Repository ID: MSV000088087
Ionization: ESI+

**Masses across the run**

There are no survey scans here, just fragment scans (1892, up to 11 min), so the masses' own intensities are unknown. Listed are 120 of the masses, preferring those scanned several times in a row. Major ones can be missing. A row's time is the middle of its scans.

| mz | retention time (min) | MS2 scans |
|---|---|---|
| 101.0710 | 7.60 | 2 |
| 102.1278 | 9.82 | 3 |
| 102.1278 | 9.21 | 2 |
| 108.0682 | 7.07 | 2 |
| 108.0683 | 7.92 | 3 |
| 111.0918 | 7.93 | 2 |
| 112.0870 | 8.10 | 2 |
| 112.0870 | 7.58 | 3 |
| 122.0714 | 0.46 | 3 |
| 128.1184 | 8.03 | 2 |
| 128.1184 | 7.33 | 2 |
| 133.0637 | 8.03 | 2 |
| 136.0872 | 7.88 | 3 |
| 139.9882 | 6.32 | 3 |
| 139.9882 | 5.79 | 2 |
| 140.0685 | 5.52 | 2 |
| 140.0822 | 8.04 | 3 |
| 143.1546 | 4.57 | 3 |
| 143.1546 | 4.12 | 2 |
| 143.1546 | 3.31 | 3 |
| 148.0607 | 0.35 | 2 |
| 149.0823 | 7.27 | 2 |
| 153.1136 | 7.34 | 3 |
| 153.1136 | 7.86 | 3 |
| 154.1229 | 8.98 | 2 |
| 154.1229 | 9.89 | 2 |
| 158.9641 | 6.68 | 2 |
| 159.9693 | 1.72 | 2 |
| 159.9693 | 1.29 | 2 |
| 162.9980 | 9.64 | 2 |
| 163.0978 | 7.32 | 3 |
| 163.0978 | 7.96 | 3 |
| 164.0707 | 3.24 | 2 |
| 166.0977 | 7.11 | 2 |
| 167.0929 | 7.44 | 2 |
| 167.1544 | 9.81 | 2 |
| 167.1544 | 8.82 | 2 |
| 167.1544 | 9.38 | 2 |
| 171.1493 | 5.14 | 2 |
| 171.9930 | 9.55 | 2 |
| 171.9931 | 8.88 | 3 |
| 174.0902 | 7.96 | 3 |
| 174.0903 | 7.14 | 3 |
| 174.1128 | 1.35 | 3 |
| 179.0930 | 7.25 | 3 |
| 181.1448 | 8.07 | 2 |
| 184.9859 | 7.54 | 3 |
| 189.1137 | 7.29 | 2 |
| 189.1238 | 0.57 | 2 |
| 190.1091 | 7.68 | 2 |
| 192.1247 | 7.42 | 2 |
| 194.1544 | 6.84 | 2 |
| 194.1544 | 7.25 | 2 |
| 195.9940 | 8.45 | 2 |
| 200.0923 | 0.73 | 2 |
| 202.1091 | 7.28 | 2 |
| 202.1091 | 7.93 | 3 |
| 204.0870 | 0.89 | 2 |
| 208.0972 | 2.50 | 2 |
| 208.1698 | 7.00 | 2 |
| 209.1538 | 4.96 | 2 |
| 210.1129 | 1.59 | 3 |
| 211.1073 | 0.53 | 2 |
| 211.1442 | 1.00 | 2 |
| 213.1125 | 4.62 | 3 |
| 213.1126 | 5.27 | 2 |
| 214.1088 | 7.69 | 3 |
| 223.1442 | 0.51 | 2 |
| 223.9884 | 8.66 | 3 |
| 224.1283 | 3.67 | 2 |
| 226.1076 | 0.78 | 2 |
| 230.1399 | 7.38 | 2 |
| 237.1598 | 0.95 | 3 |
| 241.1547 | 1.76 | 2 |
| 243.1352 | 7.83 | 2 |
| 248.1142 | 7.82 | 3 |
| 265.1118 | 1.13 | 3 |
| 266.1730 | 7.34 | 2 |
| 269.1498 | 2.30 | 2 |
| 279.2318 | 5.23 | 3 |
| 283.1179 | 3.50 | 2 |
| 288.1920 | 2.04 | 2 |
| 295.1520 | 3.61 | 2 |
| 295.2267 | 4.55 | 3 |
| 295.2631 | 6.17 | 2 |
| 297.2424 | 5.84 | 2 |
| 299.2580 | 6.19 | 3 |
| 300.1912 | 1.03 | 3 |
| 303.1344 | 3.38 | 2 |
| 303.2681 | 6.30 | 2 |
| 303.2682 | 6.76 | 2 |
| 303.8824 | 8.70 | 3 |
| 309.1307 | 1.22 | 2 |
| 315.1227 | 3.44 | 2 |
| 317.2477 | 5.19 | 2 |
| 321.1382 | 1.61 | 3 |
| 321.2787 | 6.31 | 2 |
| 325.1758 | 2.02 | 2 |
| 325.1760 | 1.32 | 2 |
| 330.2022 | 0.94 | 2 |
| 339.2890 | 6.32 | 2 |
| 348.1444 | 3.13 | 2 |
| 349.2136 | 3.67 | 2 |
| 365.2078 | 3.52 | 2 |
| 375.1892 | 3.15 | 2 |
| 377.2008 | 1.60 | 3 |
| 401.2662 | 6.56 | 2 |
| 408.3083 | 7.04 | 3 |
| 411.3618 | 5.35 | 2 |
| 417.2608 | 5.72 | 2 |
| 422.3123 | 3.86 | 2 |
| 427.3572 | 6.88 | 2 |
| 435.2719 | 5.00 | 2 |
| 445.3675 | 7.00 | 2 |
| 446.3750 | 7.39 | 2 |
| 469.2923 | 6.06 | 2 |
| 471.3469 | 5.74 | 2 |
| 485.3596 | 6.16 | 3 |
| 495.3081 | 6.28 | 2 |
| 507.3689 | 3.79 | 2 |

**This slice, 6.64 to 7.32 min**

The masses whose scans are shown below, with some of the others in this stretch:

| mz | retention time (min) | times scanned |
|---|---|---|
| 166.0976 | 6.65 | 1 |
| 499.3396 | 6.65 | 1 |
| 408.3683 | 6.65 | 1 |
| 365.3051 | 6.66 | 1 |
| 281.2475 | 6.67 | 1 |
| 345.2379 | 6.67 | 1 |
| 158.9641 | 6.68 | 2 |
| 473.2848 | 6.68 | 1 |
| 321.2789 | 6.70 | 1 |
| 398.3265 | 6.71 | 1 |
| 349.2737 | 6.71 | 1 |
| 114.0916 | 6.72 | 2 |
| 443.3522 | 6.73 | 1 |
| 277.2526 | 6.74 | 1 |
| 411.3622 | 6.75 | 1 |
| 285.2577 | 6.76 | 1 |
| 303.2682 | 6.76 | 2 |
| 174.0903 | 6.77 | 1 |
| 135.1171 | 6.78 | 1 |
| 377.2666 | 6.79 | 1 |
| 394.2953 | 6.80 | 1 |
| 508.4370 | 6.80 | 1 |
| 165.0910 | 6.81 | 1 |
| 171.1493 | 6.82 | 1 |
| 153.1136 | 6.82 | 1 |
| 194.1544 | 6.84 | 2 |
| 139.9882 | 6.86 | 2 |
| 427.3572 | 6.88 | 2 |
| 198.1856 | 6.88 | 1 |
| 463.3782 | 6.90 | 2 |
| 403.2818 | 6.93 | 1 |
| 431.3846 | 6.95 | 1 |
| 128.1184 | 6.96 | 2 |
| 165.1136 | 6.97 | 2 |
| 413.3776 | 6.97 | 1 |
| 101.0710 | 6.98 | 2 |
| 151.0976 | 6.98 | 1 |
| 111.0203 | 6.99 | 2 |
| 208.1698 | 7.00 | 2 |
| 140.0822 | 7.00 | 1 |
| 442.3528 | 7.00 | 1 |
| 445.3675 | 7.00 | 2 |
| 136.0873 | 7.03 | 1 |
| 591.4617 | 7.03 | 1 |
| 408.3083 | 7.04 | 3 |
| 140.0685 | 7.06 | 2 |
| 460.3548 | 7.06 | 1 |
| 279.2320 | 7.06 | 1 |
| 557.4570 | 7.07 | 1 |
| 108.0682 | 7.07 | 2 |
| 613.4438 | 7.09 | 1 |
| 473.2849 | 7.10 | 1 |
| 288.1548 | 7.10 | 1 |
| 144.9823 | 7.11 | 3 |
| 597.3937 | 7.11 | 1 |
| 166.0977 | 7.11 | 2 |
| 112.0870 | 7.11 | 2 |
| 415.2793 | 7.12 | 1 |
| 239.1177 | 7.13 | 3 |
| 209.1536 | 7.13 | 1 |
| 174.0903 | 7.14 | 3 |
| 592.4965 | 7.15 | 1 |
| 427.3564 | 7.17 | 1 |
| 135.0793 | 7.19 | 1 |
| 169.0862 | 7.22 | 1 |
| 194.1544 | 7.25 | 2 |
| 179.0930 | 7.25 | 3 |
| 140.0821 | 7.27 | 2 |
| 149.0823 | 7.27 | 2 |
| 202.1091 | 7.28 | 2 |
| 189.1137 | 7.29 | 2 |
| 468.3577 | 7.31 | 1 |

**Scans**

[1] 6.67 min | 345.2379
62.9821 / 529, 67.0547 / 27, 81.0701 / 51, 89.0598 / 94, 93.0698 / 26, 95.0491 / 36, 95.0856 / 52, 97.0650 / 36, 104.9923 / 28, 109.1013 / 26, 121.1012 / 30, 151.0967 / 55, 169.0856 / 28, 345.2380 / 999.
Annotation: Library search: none. No confident formula. Fragments with one fitting formula: 151.0967 C6H15O4+, 121.1012 C9H13+, 97.0650 C6H9O+, 95.0856 C7H11+, 95.0491 C6H7O+, 89.0598 C4H9O2+, 81.0701 C6H9+, 67.0547 C5H7+.

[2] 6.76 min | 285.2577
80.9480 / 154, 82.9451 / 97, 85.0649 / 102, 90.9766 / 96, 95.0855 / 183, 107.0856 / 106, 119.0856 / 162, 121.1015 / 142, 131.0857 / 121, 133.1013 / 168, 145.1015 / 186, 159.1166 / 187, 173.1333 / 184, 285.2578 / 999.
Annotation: Best ion formula, uncertain: C21H33+.
Peak assignments:
- 95.0855 = C7H11+
- 107.0856 = C8H11+
- 119.0856 = C9H11+
- 121.1015 = C9H13+
- 131.0857 = C10H11+
- 133.1013 = C10H13+
- 145.1015 = C11H13+
- 159.1166 = C12H15+
- 173.1333 = C13H17+
- 285.2578 = C21H33+ (precursor)

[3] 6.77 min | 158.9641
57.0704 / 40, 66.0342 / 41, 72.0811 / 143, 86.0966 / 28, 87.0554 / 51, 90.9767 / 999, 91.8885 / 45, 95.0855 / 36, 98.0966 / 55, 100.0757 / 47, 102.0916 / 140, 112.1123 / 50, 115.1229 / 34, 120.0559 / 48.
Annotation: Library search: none. No confident formula.

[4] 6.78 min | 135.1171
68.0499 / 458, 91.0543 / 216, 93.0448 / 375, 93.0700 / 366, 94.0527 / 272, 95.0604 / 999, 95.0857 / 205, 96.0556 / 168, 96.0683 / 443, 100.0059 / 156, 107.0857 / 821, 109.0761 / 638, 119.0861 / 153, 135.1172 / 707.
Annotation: Composition C10H15+; not identified further. A better scan would help confirm this.

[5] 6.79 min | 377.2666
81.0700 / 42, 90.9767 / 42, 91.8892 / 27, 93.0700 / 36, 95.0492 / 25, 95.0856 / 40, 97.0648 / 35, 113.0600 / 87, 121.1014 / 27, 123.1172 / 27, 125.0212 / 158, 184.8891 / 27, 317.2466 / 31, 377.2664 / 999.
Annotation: Likely formula C21H38O4 ([M+Na]+, ion C21H38NaO4+). A better scan would help confirm this.
Peak assignments:
- 81.0700 = C6H9+
- 93.0700 = C7H9+
- 95.0492 = C6H7O+
- 95.0856 = C7H11+
- 97.0648 = C6H9O+
- 113.0600 = C6H9O2+
- 121.1014 = C9H13+
- 123.1172 = C9H15+
- 125.0212 = C4H6NaO3+
- 317.2466 = C19H34NaO2+ (C2H4O2 lost)
- 377.2664 = C21H38NaO4+ (precursor)
Structure candidates for C21H38O4 [M+Na]+, most likely first:
- Persenone B, CCCCCCCCCCCCCC=CC(=O)CC(O)COC(C)=O (35%)
- not listed (65%)

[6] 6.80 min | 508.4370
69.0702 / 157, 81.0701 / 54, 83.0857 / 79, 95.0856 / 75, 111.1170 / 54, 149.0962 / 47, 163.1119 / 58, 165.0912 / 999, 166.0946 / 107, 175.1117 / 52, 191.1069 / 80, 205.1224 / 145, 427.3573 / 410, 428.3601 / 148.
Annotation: Likely formula C31H54O4 ([M+NH4]+, ion C31H58NO4+).
Peak assignments:
- 69.0702 = C5H9+
- 81.0701 = C6H9+
- 83.0857 = C6H11+
- 95.0856 = C7H11+
- 111.1170 = C8H15+
- 149.0962 = C10H13O+
- 163.1119 = C11H15O+
- 165.0912 = C10H13O2+
- 175.1117 = C12H15O+
- 191.1069 = C12H15O2+
- 205.1224 = C13H17O2+
- 427.3573 = C29H47O2+

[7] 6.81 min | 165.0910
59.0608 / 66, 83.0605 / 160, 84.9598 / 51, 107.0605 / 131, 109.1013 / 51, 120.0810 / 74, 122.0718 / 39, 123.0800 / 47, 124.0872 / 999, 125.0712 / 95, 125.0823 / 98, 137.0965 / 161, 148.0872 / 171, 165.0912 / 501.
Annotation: Likely formula C10H12O2 ([M+H]+, ion C10H13O2+).

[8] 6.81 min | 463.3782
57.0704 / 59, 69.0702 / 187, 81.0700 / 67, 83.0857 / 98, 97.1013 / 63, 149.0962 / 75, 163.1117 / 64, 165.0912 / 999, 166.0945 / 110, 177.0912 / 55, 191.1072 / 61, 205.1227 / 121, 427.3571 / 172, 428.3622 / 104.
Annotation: [M+H]+ of C29H50O4; a weak lead is Cc1c(C)c2c(c(C)c1O)CCC(C)(CCCC(C)CCCC(C)(O)CCCC(C)(C)O)O2 or something close to it.
Peak assignments:
- 57.0704 = C4H9+
- 69.0702 = C5H9+
- 81.0700 = C6H9+
- 83.0857 = C6H11+
- 97.1013 = C7H13+
- 149.0962 = C10H13O+
- 163.1117 = C11H15O+
- 165.0912 = C10H13O2+
- 177.0912 = C11H13O2+
- 191.1072 = C12H15O2+
- 205.1227 = C13H17O2+
- 427.3571 = C29H47O2+ (2 H2O lost)
Structure candidates for C29H50O4 [M+H]+, most likely first:
- Cc1c(C)c2c(c(C)c1O)CCC(C)(CCCC(C)CCCC(C)(O)CCCC(C)(C)O)O2 (15%)
- Cc1c(C)c2c(c(C)c1O)CCC(C)(CCCC(C)CC(O)CC(C)CCCC(C)(C)O)O2 (5%)
- not listed (80%)

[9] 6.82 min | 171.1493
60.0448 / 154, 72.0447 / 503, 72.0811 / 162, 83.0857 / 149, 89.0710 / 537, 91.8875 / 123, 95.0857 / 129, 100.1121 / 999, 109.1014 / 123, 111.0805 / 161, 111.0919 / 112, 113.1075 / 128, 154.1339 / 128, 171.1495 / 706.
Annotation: Likely formula C9H18N2O ([M+H]+, ion C9H19N2O+).
Peak assignments:
- 60.0448 = C2H6NO+
- 72.0447 = C3H6NO+ (C6H13N lost)
- 72.0811 = C4H10N+ (C5H9NO lost)
- 83.0857 = C6H11+ (C3H8N2O lost)
- 89.0710 = C3H9N2O+ (C6H10 lost)
- 95.0857 = C7H11+ (C2H8N2O lost)
- 100.1121 = C6H14N+ (C3H5NO lost)
- 109.1014 = C8H13+ (CH6N2O lost)
- 111.0805 = C7H11O+ (C2H8N2 lost)
- 111.0919 = C6H11N2+ (C3H8O lost)
- 113.1075 = C6H13N2+ (C3H6O lost)
- 171.1495 = C9H19N2O+ (precursor)
Structure candidates for C9H18N2O [M+H]+, most likely first:
- 3-amino-N-cyclohexylpropanamide, NCCC(=O)NC1CCCCC1 (4%)
- 1-Cyclohexyl-3-ethylurea, CCNC(=O)NC1CCCCC1 (4%)
- 2-amino-N-cyclohexylpropanamide, CC(N)C(=O)NC1CCCCC1 (3%)
- not listed (89%)

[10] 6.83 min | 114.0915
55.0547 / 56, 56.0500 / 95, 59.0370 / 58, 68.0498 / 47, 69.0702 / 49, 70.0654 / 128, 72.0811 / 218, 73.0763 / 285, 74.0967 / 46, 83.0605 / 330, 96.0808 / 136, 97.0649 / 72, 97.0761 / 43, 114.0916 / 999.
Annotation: Composition C6H12NO+; not identified further. May be an in-source fragment.
Peak assignments:
- 55.0547 = C4H7+ (C2H5NO lost)
- 56.0500 = C3H6N+ (C3H6O lost)
- 68.0498 = C4H6N+ (C2H6O lost)
- 69.0702 = C5H9+ (CH3NO lost)
- 70.0654 = C4H8N+ (C2H4O lost)
- 72.0811 = C4H10N+ (C2H2O lost)
- 96.0808 = C6H10N+ (H2O lost)
- 97.0649 = C6H9O+ (NH3 lost)
- 114.0916 = C6H12NO+ (precursor)

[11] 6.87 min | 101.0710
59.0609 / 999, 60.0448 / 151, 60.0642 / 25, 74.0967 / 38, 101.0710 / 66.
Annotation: Likely formula C4H8N2O ([M+H]+, ion C4H9N2O+).
Peak assignments:
- 59.0609 = C2H7N2+ (C2H2O lost)
- 60.0448 = C2H6NO+ (C2H3N lost)
- 101.0710 = C4H9N2O+ (precursor)
Structure candidates for C4H8N2O [M+H]+, most likely first:
- N-(1-aminoethenyl)acetamide, C=C(N)NC(C)=O (19%)
- N-(methyliminomethyl)acetamide, CN=CNC(C)=O (7%)
- not listed (74%)

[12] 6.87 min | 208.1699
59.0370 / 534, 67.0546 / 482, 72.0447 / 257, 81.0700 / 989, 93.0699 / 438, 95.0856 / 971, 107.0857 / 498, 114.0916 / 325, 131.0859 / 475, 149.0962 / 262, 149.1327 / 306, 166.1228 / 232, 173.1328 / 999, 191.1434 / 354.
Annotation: A weak lead: FA 13:3 amide, C13H21NO, [M+H]+.
Peak assignments:
- 67.0546 = C5H7+
- 72.0447 = C3H6NO+
- 81.0700 = C6H9+
- 93.0699 = C7H9+
- 95.0856 = C7H11+
- 107.0857 = C8H11+
- 114.0916 = C6H12NO+ (C7H10 lost)
- 131.0859 = C10H11+
- 149.0962 = C10H13O+ (C3H9N lost)
- 149.1327 = C11H17+ (C2H5NO lost)
- 166.1228 = C10H16NO+ (C3H6 lost)
- 173.1328 = C13H17+ (H2O + NH3 lost)
- 191.1434 = C13H19O+ (NH3 lost)

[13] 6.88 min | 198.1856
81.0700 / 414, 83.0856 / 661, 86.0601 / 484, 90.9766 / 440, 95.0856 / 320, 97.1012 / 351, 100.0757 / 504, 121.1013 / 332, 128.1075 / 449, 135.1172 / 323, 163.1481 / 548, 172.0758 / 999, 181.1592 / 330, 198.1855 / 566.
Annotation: Likely formula C12H23NO ([M+H]+, ion C12H24NO+).
Peak assignments:
- 81.0700 = C6H9+
- 83.0856 = C6H11+
- 86.0601 = C4H8NO+
- 95.0856 = C7H11+
- 97.1012 = C7H13+
- 100.0757 = C5H10NO+ (C7H14 lost)
- 121.1013 = C9H13+
- 128.1075 = C7H14NO+ (C5H10 lost)
- 135.1172 = C10H15+
- 163.1481 = C12H19+ (H2O + NH3 lost)
- 181.1592 = C12H21O+ (NH3 lost)
- 198.1855 = C12H24NO+ (precursor)

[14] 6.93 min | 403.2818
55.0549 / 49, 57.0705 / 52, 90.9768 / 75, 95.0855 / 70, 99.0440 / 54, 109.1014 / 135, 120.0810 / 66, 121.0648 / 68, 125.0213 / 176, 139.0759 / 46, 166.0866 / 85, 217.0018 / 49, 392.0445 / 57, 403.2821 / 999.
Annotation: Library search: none. No confident formula. Fragments with one fitting formula: 166.0866 C9H12NO2+, 139.0759 C8H11O2+, 121.0648 C8H9O+, 120.0810 C8H10N+, 109.1014 C8H13+, 99.0440 C5H7O2+, 95.0855 C7H11+, 57.0705 C4H9+.

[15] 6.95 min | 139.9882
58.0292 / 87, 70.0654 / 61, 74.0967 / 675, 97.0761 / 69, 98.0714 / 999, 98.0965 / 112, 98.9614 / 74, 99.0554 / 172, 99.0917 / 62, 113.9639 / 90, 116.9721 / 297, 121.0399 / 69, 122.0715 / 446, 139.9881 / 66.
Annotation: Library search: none. No confident formula.

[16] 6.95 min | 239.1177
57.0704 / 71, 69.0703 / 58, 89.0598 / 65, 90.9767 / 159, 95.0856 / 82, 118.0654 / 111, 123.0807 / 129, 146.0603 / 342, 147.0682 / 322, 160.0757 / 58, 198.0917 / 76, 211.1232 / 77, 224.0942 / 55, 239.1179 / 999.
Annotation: Likely formula C15H14N2O ([M+H]+, ion C15H15N2O+). A better scan would help confirm this.
Peak assignments:
- 57.0704 = C4H9+
- 69.0703 = C5H9+
- 95.0856 = C7H11+
- 118.0654 = C8H8N+
- 123.0807 = C8H11O+
- 146.0603 = C9H8NO+ (C6H7N lost)
- 147.0682 = C9H9NO+•
- 160.0757 = C10H10NO+ (C5H5N lost)
- 198.0917 = C13H12NO+ (C2H3N lost)
- 211.1232 = C14H15N2+ (CO lost)
- 224.0942 = C14H12N2O+•
- 239.1179 = C15H15N2O+ (precursor)
Structure candidates for C15H14N2O [M+H]+, most likely first:
- 1-methyl-3-(pyridin-4-ylmethyl)-3H-indol-2-one, CN1C(=O)C(Cc2ccncc2)c2ccccc21 (9%)
- 1-methyl-3-(pyridin-3-ylmethyl)-3H-indol-2-one, CN1C(=O)C(Cc2cccnc2)c2ccccc21 (3%)
- not listed (88%)

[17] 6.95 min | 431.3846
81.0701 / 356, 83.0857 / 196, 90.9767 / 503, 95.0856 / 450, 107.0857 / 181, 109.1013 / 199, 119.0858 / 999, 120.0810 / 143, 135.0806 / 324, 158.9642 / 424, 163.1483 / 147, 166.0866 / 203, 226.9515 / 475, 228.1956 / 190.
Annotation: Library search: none. No confident formula. Fragments with one fitting formula: 166.0866 C9H12NO2+, 163.1483 C12H19+, 135.0806 C9H11O+, 120.0810 C8H10N+, 119.0858 C9H11+, 109.1013 C8H13+, 107.0857 C8H11+, 95.0856 C7H11+, 83.0857 C6H11+, 81.0701 C6H9+.

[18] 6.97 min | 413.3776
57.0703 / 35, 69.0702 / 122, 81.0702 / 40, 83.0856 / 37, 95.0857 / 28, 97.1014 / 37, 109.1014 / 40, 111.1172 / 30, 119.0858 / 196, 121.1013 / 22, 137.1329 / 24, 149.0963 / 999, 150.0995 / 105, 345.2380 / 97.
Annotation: Likely formula C29H48O ([M+H]+, ion C29H49O+).
Peak assignments:
- 69.0702 = C5H9+
- 109.1014 = C8H13+
- 119.0858 = C9H11+
- 149.0963 = C10H13O+
Structure candidates for C29H48O [M+H]+, most likely first:
- CC(C)=CCCC(C)CCCC(C)CCCC1(C)CCc2c(C)cc(C)c(C)c2O1 (in silico) (10%)
- not listed (90%)

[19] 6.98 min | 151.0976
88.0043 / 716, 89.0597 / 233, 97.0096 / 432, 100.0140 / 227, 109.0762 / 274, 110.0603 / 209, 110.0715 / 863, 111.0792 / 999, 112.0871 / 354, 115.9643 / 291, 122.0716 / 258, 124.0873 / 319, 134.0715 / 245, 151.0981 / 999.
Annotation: Composition C7H11N4+; not identified further. A better scan would help confirm this.
Peak assignments:
- 109.0762 = C6H9N2+ (CH2N2 lost)
- 110.0715 = C5H8N3+ (C2H3N lost)
- 112.0871 = C5H10N3+ (C2HN lost)
- 122.0716 = C6H8N3+ (CH3N lost)
- 124.0873 = C6H10N3+ (HCN lost)
- 134.0715 = C7H8N3+ (NH3 lost)
- 151.0981 = C7H11N4+ (precursor)

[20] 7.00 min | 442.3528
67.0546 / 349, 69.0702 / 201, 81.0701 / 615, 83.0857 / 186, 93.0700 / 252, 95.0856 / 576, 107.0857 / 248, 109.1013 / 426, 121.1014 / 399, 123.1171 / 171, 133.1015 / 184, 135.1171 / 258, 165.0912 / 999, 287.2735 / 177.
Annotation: Composition C25H48NO5+; not identified further. A better scan would help confirm this.
Peak assignments:
- 67.0546 = C5H7+
- 69.0702 = C5H9+
- 81.0701 = C6H9+
- 83.0857 = C6H11+
- 93.0700 = C7H9+
- 95.0856 = C7H11+
- 107.0857 = C8H11+
- 109.1013 = C8H13+
- 121.1014 = C9H13+
- 123.1171 = C9H15+
- 133.1015 = C10H13+
- 135.1171 = C10H15+
- 165.0912 = C10H13O2+

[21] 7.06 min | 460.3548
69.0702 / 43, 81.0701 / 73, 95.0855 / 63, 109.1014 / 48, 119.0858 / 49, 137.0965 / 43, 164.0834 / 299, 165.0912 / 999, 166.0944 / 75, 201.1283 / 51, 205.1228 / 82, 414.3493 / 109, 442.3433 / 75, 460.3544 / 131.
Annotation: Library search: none. Ranked ion formulas (unconfirmed): C25H51NO4P+, score 0.56; C27H46N3O3+, score 0.35. The first would be C25H50NO4P as [M+H]+. Assuming C25H51NO4P+: fragment formulas: 201.1283 C14H17O+, 137.0965 C9H13O+, 119.0858 C9H11+, 109.1014 C8H13+, 95.0855 C7H11+, 81.0701 C6H9+, 69.0702 C5H9+. Precursor loses CH2O2 to 414.3493.

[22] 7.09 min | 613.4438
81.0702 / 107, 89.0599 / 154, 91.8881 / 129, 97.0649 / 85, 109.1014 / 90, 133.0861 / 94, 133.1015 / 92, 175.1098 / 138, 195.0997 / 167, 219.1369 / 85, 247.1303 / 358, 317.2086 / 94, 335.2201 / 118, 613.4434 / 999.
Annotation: Best ion formula, uncertain: C36H62NaO6+.
Peak assignments:
- 81.0702 = C6H9+
- 97.0649 = C6H9O+
- 109.1014 = C8H13+
- 133.1015 = C10H13+
- 175.1098 = C10H16NaO+
- 195.0997 = C9H16NaO3+
- 247.1303 = C13H20NaO3+
- 317.2086 = C18H30NaO3+
- 335.2201 = C18H32NaO4+
- 613.4434 = C36H62NaO6+ (precursor)

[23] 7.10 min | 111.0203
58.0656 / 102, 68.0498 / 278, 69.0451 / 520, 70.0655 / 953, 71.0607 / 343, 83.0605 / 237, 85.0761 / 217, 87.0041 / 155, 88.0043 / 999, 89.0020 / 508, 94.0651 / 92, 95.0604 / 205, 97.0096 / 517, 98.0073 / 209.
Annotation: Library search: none. No confident formula.

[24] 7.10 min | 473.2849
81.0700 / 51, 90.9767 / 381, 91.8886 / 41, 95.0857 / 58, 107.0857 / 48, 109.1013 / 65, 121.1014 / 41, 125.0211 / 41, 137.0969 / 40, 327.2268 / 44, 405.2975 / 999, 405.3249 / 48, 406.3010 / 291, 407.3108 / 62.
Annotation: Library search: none. No confident formula. Fragments with one fitting formula: 109.1013 C8H13+, 95.0857 C7H11+, 81.0700 C6H9+.

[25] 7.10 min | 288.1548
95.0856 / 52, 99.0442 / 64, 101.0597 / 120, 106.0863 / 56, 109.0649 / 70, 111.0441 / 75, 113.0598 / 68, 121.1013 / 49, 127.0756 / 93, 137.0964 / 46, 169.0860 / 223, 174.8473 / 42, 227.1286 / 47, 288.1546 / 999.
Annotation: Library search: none. No confident formula. Fragments with one fitting formula: 127.0756 C7H11O2+, 121.1013 C9H13+, 113.0598 C6H9O2+, 111.0441 C6H7O2+, 109.0649 C7H9O+, 106.0863 C4H12NO2+, 101.0597 C5H9O2+, 99.0442 C5H7O2+, 95.0856 C7H11+.

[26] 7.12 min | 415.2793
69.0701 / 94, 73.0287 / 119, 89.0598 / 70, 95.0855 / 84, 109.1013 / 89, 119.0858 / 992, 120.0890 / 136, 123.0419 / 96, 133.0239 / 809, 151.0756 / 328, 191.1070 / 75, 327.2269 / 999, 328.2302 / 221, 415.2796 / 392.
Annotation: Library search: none. No confident formula. Fragments with one fitting formula: 151.0756 C9H11O2+, 119.0858 C9H11+, 109.1013 C8H13+, 95.0855 C7H11+, 89.0598 C4H9O2+, 73.0287 C3H5O2+, 69.0701 C5H9+.

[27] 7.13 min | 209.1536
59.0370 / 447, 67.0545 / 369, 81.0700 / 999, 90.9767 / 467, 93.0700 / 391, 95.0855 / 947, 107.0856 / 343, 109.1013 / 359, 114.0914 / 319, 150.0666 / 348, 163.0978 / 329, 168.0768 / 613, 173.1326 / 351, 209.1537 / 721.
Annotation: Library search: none. No confident formula. Precursor loses 2 H2O to 173.1326. Fragments with one fitting formula: 109.1013 C8H13+, 107.0856 C8H11+, 95.0855 C7H11+, 93.0700 C7H9+, 81.0700 C6H9+, 67.0545 C5H7+.

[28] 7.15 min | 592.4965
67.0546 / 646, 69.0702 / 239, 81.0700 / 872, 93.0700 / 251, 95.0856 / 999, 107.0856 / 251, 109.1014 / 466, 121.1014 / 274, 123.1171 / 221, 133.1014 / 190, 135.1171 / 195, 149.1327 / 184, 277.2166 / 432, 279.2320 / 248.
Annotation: Likely formula C36H62O5 ([M+NH4]+, ion C36H66NO5+).
Peak assignments:
- 67.0546 = C5H7+
- 69.0702 = C5H9+
- 81.0700 = C6H9+
- 93.0700 = C7H9+
- 95.0856 = C7H11+
- 107.0856 = C8H11+
- 109.1014 = C8H13+
- 121.1014 = C9H13+
- 123.1171 = C9H15+
- 133.1014 = C10H13+
- 135.1171 = C10H15+
- 149.1327 = C11H17+
- 277.2166 = C18H29O2+
- 279.2320 = C18H31O2+

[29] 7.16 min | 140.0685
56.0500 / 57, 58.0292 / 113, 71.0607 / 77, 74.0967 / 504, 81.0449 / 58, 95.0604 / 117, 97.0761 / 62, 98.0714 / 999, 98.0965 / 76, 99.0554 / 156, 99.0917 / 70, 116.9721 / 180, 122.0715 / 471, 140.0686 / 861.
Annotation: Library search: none. No confident formula. Fragments with one fitting formula: 99.0554 C4H7N2O+, 98.0714 C4H8N3+, 95.0604 C5H7N2+, 81.0449 C4H5N2+, 71.0607 C3H7N2+, 58.0292 C2H4NO+, 56.0500 C3H6N+.

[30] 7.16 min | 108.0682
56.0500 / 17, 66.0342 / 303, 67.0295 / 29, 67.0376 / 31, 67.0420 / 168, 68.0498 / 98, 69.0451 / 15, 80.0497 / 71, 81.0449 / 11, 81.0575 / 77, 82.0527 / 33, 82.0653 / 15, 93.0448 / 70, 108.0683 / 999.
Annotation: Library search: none. No confident formula. Precursor loses HCN to 81.0575. Fragments with one fitting formula: 93.0448 C5H5N2+, 80.0497 C5H6N+, 69.0451 C3H5N2+, 68.0498 C4H6N+, 67.0295 C3H3N2+, 66.0342 C4H4N+, 56.0500 C3H6N+.

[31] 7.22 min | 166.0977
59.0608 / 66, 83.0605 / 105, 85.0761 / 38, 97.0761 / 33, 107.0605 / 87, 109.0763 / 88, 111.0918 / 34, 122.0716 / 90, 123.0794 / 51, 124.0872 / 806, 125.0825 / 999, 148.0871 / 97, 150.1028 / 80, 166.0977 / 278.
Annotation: Likely formula C8H11N3O ([M+H]+, ion C8H12N3O+).

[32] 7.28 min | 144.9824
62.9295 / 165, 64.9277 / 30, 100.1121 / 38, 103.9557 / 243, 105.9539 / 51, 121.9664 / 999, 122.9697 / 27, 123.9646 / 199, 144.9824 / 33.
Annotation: Likely inorganic or metal-containing ion.

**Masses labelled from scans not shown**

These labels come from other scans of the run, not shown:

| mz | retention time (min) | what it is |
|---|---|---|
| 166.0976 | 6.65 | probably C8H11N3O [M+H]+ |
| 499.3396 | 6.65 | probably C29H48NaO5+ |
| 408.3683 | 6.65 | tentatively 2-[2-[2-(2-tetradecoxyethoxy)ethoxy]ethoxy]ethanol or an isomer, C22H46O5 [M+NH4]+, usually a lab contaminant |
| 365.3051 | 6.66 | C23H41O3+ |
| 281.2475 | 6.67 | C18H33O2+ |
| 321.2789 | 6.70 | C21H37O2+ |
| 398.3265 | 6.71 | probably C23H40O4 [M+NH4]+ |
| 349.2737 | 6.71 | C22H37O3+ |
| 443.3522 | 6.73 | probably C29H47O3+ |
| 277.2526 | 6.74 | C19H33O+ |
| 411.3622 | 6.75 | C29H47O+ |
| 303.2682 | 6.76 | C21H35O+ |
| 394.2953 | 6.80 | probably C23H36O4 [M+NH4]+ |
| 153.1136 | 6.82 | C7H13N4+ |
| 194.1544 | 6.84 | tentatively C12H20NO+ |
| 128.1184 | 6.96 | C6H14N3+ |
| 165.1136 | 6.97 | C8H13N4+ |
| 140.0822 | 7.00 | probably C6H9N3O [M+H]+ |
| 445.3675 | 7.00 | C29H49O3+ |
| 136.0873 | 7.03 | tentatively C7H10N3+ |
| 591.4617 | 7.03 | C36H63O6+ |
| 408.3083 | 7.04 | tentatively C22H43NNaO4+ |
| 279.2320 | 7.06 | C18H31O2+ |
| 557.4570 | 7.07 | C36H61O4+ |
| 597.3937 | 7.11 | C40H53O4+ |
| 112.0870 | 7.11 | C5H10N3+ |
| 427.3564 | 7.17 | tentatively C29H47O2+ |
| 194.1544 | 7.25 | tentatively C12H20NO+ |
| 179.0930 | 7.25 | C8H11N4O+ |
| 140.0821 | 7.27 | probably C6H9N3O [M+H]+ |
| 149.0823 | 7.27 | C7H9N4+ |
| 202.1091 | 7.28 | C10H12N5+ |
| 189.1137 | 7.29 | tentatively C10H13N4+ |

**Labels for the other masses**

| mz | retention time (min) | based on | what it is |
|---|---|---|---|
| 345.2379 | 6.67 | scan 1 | unassigned |
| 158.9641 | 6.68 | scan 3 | unassigned |
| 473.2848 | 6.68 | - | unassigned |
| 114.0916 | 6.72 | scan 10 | C6H12NO+ |
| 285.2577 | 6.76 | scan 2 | tentatively C21H33+ |
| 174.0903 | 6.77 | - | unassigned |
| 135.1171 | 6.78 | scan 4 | probably C10H15+ |
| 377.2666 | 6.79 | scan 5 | probably C21H38O4 [M+Na]+ |
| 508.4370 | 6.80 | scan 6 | probably C31H54O4 [M+NH4]+ |
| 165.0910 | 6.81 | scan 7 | probably C10H12O2 [M+H]+ |
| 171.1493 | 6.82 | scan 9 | probably C9H18N2O [M+H]+ |
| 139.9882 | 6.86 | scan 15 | unassigned |
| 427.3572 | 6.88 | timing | probably [M+H-2H2O]+ of the molecule that gives 463.3782 (C29H50O4) |
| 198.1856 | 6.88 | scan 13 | probably C12H23NO [M+H]+ |
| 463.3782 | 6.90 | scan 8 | tentatively Cc1c(C)c2c(c(C)c1O)CCC(C)(CCCC(C)CCCC(C)(O)CCCC(C)(C)O)O2 or an isomer, C29H50O4 [M+H]+ |
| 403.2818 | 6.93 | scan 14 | unassigned |
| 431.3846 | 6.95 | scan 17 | unassigned |
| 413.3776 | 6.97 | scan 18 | probably C29H48O [M+H]+ |
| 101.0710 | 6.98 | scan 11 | probably C4H8N2O [M+H]+ |
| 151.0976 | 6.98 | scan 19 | probably C7H11N4+ |
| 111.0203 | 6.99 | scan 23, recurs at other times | unassigned (perhaps background, or a peak's tail) |
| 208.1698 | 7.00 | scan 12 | tentatively FA 13:3 amide, C13H21NO [M+H]+ |
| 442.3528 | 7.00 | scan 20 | probably C25H48NO5+ |
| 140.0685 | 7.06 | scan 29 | unassigned |
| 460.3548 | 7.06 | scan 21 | unassigned |
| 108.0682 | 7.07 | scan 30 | unassigned |
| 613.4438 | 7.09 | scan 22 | tentatively C36H62NaO6+ |
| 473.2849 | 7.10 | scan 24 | unassigned |
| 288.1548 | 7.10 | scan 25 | unassigned |
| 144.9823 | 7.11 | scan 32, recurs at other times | probably an inorganic or metal-containing ion (perhaps background, or a peak's tail) |
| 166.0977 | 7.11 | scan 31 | probably C8H11N3O [M+H]+ |
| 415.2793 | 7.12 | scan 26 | unassigned |
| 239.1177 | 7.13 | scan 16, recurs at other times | probably C15H14N2O [M+H]+ (perhaps background, or a peak's tail) |
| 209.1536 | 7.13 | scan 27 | unassigned |
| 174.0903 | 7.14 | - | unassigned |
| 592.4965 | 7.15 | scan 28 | probably C36H62O5 [M+NH4]+ |
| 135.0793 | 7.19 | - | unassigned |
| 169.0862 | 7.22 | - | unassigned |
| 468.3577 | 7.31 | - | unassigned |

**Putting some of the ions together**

- At 6.90 min, 2 masses probably come from one molecule, tentatively Cc1c(C)c2c(c(C)c1O)CCC(C)(CCCC(C)CCCC(C)(O)CCCC(C)(C)O)O2 or an isomer (C29H50O4): 463.3782 [M+H]+ and 427.3572 [M+H-2H2O]+.